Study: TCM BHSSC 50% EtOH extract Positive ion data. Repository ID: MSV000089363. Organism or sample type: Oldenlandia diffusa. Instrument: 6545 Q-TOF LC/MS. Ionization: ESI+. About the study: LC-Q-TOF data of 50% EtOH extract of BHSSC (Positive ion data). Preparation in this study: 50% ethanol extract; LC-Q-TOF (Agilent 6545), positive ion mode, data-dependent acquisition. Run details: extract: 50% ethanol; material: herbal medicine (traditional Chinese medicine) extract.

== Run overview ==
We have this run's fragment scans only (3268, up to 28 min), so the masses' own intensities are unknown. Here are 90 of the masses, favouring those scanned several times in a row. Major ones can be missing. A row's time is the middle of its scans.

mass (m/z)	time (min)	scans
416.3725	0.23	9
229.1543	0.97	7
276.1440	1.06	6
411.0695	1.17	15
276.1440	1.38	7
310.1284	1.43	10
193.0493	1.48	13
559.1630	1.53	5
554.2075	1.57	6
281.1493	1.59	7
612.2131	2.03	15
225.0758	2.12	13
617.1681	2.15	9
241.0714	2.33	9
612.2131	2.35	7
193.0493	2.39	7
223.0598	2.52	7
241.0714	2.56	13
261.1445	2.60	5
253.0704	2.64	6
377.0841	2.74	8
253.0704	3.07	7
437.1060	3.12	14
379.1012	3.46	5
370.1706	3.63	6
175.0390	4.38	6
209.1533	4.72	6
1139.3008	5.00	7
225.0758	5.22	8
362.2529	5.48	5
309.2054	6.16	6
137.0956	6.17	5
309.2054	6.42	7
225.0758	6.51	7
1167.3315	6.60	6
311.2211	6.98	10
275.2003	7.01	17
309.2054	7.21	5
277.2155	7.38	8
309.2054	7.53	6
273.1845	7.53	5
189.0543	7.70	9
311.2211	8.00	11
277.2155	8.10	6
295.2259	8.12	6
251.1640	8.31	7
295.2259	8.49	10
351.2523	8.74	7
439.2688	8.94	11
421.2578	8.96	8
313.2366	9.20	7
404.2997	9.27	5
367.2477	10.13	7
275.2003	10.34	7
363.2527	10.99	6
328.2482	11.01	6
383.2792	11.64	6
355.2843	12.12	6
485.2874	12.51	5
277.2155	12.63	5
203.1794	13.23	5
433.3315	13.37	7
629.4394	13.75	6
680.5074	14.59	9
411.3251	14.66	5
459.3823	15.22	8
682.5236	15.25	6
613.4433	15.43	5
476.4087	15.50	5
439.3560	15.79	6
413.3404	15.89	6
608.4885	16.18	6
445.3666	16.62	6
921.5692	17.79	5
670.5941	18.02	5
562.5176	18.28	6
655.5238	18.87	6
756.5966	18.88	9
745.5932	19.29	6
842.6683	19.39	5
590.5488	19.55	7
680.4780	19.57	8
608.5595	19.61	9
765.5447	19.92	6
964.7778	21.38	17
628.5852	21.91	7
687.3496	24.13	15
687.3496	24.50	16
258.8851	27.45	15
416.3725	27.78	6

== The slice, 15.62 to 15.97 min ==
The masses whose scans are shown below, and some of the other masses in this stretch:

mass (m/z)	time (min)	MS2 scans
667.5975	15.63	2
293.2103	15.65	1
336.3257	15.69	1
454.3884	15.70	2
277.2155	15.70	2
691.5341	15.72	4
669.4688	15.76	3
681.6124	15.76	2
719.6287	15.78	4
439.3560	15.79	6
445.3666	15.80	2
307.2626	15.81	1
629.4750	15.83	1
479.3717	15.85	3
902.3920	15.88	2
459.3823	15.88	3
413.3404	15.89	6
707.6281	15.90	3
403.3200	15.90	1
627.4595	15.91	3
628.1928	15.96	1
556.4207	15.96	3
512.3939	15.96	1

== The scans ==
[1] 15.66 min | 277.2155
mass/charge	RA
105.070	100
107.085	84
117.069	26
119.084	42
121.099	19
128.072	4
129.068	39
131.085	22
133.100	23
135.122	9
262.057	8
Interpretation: Ion formula C18H29O2+; adduct and structure open. Confidence 1.00.
Fragment ions:
131.085 C10H11+
119.084 C9H11+
117.069 C9H9+
107.085 C8H11+
105.070 C8H9+

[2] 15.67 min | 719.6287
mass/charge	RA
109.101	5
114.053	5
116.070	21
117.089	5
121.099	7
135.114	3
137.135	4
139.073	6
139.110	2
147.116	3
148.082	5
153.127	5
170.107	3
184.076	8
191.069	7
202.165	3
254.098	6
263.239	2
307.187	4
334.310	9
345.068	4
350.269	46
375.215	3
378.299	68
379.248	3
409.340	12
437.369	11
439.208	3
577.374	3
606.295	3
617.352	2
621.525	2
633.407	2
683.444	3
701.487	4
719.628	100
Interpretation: Ion formula probably C44H83N2O5+. Confidence 0.66.
Possible structures (probability):
Aramchol, CCCCCCCCCCCCCCCCCCCC(=O)NC1CCC2(C)C(C1)CC(O)C1C2CC(O)C2(C)C(C(C)CCC(=O)O)CCC12 as [M+NH4]+ (0.31)
CCCC=CCC=CC(CCCCCCC(=O)NC(CCCN)C(=O)O)OC(=O)CCCCCCCCCCCCCCCCCCCCCC as [M+H]+ (0.03)
other (0.66)
Fragment ions:
719.628 C44H83N2O5+ precursor
409.340 C24H45N2O3+
378.299 C23H40NO3+
350.269 C24H34N2+•
334.310 C22H40NO+
191.069 C11H11O3+
153.127 C10H17O+
116.070 C5H10NO2+
109.101 C8H13+

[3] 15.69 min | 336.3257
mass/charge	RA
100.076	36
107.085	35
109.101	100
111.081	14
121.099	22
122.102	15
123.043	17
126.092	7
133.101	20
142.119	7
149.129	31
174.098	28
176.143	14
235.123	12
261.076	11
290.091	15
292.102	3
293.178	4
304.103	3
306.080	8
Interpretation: Small ions: 109.101 C8H13+, 107.085 C8H11+. No formula scored well. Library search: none.

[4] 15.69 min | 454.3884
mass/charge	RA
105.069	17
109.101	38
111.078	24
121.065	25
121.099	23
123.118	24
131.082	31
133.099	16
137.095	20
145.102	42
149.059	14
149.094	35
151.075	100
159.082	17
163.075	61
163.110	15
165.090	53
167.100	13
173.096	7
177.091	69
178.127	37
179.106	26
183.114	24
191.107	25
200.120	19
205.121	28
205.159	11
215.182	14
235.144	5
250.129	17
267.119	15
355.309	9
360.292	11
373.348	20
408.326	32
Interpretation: Ion formula probably C27H52NO4+. Confidence 0.63.
Fragment ions:
205.121 C13H17O2+
179.106 C11H15O2+
177.091 C11H13O2+
165.090 C10H13O2+
163.110 C11H15O+
163.075 C10H11O2+
151.075 C9H11O2+
149.059 C9H9O2+
137.095 C9H13O+
121.065 C8H9O+
109.101 C8H13+
105.069 C8H9+

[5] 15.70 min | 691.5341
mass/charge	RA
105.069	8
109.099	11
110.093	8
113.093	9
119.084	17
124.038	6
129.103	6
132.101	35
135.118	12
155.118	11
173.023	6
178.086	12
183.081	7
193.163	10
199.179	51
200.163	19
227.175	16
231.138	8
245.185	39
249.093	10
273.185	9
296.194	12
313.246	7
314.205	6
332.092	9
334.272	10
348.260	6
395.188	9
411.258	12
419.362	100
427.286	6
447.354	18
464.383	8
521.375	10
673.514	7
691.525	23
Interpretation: Small ions: 155.118 C8H15N2O+, 132.101 C6H14NO2+, 124.038 C6H6NO2+, 105.069 C8H9+. No formula scored well. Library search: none.

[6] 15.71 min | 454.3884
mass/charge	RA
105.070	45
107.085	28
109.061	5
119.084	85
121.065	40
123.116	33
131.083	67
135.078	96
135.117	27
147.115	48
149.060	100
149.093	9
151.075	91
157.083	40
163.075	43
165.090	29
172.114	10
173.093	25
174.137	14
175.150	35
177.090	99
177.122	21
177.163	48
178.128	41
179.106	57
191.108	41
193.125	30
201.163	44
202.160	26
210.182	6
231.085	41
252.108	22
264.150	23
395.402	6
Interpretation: Ion formula probably C27H52NO4+.

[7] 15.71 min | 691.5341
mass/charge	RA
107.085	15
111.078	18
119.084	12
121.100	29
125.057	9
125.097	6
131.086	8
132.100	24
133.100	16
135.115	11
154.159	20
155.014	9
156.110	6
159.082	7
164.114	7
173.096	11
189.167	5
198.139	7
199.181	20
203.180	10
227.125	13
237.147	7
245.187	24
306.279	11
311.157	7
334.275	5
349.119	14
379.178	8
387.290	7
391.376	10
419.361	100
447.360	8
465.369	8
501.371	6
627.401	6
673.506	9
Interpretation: Small ions: 154.159 C10H20N+, 107.085 C8H11+. No formula scored well. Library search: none.

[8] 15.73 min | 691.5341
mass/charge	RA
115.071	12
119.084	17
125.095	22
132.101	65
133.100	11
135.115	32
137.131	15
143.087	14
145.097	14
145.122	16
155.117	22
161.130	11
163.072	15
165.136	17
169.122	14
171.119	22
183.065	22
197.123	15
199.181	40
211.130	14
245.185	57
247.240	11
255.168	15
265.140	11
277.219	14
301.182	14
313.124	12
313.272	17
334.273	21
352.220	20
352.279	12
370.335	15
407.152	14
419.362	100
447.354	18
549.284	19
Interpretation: Small ions: 169.122 C10H17O2+, 155.117 C8H15N2O+, 137.131 C10H17+, 132.101 C6H14NO2+, 125.095 C8H13O+. No formula scored well. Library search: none.

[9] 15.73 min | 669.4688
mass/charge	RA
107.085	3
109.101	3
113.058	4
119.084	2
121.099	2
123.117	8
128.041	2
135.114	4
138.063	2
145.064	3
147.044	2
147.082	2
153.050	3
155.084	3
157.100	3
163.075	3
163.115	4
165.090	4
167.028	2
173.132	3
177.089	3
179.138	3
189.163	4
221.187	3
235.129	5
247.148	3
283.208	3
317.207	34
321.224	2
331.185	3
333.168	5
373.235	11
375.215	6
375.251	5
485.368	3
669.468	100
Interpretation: Small ions: 157.100 C12H13+, 155.084 C12H11+, 123.117 C9H15+, 109.101 C8H13+, 107.085 C8H11+. No formula scored well. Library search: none.

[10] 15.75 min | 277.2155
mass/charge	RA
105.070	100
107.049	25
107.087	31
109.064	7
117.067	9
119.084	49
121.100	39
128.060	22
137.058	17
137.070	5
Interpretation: Ion formula probably C18H29O2+. This spectrum alone may not be enough to confirm it. Confidence 0.76.
Fragment ions:
137.058 C8H9O2+
119.084 C9H11+
109.064 C7H9O+
107.049 C7H7O+
105.070 C8H9+

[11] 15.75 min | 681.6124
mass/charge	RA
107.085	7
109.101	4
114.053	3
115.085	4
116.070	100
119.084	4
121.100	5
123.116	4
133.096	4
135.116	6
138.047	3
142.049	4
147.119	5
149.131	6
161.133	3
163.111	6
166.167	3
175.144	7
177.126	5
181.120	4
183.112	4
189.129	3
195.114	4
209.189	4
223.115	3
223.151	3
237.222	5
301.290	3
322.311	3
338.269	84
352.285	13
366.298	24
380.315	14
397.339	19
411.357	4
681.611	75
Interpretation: Likely formula C41H77NO5 ([M+NH4]+, ion C41H81N2O5+). Confidence 0.70.
Fragment ions:
681.611 C41H81N2O5+ precursor
411.357 C24H47N2O3+
380.315 C23H42NO3+
366.298 C22H40NO3+
352.285 C24H36N2+•
338.269 C23H34N2+•
209.189 C14H25O+
177.126 C12H17O+
175.144 C8H19N2O2+
163.111 C11H15O+
149.131 C11H17+
142.049 C6H8NO3+
135.116 C10H15+
116.070 C5H10NO2+
107.085 C8H11+

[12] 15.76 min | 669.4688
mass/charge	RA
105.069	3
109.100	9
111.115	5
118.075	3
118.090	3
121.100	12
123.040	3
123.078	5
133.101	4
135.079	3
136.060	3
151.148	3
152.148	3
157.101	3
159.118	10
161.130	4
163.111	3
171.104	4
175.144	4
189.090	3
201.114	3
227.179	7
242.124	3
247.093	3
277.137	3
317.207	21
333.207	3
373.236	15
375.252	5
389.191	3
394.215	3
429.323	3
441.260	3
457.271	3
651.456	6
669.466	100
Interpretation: Ion formula probably C39H66NaO7+. Confidence 0.58.
Fragment ions:
669.466 C39H66NaO7+ precursor
651.456 C39H64NaO6+
441.260 C25H38NaO5+
389.191 C20H30NaO6+
375.252 C23H35O4+
373.236 C23H33O4+
317.207 C18H30NaO3+
247.093 C12H16NaO4+
227.179 C17H23+
189.090 C12H13O2+
163.111 C11H15O+
157.101 C12H13+
151.148 C11H19+
123.078 C6H12NaO+
109.100 C8H13+
105.069 C8H9+

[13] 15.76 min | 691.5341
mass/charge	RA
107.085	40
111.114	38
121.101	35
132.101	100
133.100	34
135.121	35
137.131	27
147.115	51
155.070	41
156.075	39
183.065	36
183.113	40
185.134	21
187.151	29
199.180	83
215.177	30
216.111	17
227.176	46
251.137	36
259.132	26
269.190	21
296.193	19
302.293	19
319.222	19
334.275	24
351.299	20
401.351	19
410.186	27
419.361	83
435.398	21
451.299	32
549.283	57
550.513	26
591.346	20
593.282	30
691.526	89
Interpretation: Mass differences fit C2H8NO4P to 550.513. Small ions: 132.101 C6H14NO2+, 107.085 C8H11+. No formula scored well. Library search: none.

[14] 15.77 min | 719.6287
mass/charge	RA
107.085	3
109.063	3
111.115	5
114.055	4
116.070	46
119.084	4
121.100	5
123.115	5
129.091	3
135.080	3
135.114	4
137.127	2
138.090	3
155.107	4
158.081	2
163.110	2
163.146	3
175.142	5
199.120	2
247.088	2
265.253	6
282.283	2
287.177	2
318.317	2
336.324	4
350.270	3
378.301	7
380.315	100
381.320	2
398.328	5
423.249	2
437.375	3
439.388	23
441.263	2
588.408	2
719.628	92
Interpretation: Ion formula probably C44H83N2O5+. Confidence 0.57.
Fragment ions:
719.628 C44H83N2O5+ precursor
439.388 C26H51N2O3+
380.315 C23H42NO3+
336.324 C22H42NO+
116.070 C5H10NO2+
114.055 C5H8NO2+

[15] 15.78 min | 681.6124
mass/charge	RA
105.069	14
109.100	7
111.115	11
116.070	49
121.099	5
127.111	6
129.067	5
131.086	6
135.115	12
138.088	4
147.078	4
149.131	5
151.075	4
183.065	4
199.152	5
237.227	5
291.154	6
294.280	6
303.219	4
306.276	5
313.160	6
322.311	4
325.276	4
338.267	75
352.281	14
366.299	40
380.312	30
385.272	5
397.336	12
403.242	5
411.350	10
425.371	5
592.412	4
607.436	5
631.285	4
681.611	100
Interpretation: Ion formula probably C41H81N2O5+. Confidence 0.64.
Possible structures for C41H77NO5 [M+NH4]+ (probability):
2-[9-[(Z)-docos-13-enoyl]oxyheptadecanoylamino]acetic acid, CCCCCCCCC=CCCCCCCCCCCCC(=O)OC(CCCCCCCC)CCCCCCCC(=O)NCC(=O)O (0.05)
2-[9-[(Z)-octadec-9-enoyl]oxyhenicosanoylamino]acetic acid, CCCCCCCCC=CCCCCCCCC(=O)OC(CCCCCCCCCCCC)CCCCCCCC(=O)NCC(=O)O (0.05)
2-[9-[(Z)-icos-11-enoyl]oxynonadecanoylamino]acetic acid, CCCCCCCCC=CCCCCCCCCCC(=O)OC(CCCCCCCCCC)CCCCCCCC(=O)NCC(=O)O (0.04)
other (0.86)
Fragment ions:
681.611 C41H81N2O5+ precursor
425.371 C25H49N2O3+
366.299 C22H40NO3+
338.267 C20H36NO3+
183.065 C9H11O4+
151.075 C9H11O2+
149.131 C11H17+
127.111 C8H15O+
116.070 C5H10NO2+
109.100 C8H13+
105.069 C8H9+

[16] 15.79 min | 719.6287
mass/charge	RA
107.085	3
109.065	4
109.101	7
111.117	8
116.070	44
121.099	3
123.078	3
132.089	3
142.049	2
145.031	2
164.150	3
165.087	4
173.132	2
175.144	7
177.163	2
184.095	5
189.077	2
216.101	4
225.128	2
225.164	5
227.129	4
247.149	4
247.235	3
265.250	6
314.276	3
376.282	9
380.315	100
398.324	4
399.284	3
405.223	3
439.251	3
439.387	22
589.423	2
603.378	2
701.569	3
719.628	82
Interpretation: Small ions: 116.070 C5H10NO2+, 109.101 C8H13+. Ranked ion formulas (unconfirmed): C44H83N2O5+ 0.34. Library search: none.

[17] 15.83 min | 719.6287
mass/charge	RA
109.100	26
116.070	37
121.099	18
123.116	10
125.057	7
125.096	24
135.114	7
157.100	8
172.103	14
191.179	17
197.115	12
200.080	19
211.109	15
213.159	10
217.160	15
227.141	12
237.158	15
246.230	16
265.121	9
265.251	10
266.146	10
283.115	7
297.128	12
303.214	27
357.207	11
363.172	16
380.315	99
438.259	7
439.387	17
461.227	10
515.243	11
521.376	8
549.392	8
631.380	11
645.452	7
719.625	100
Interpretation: Small ions: 157.100 C12H13+, 123.116 C9H15+, 116.070 C5H10NO2+. No formula scored well. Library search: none.

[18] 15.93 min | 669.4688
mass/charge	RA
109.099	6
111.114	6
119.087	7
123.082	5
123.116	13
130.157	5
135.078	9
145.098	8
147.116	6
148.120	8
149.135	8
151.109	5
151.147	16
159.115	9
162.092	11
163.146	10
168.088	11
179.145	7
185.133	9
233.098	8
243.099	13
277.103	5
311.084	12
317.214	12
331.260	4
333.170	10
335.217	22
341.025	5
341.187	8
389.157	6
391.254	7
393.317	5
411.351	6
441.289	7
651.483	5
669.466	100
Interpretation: Ion formula probably C39H66NaO7+.

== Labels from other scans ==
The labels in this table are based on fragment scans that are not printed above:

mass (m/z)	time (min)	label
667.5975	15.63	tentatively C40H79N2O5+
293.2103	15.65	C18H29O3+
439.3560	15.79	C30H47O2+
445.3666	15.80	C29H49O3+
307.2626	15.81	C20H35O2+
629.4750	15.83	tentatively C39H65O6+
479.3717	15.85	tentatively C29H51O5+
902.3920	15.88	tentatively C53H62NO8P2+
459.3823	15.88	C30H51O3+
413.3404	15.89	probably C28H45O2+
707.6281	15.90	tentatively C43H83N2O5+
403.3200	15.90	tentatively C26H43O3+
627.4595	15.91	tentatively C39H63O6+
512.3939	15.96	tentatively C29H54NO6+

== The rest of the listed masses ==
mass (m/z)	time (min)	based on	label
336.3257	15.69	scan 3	unknown
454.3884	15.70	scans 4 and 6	tentatively C27H52NO4+
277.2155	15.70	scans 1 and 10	C18H29O2+
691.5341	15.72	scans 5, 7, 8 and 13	unknown
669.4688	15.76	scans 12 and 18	tentatively C39H66NaO7+
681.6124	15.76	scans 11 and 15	probably C41H77NO5 [M+NH4]+
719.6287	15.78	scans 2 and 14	tentatively C44H83N2O5+
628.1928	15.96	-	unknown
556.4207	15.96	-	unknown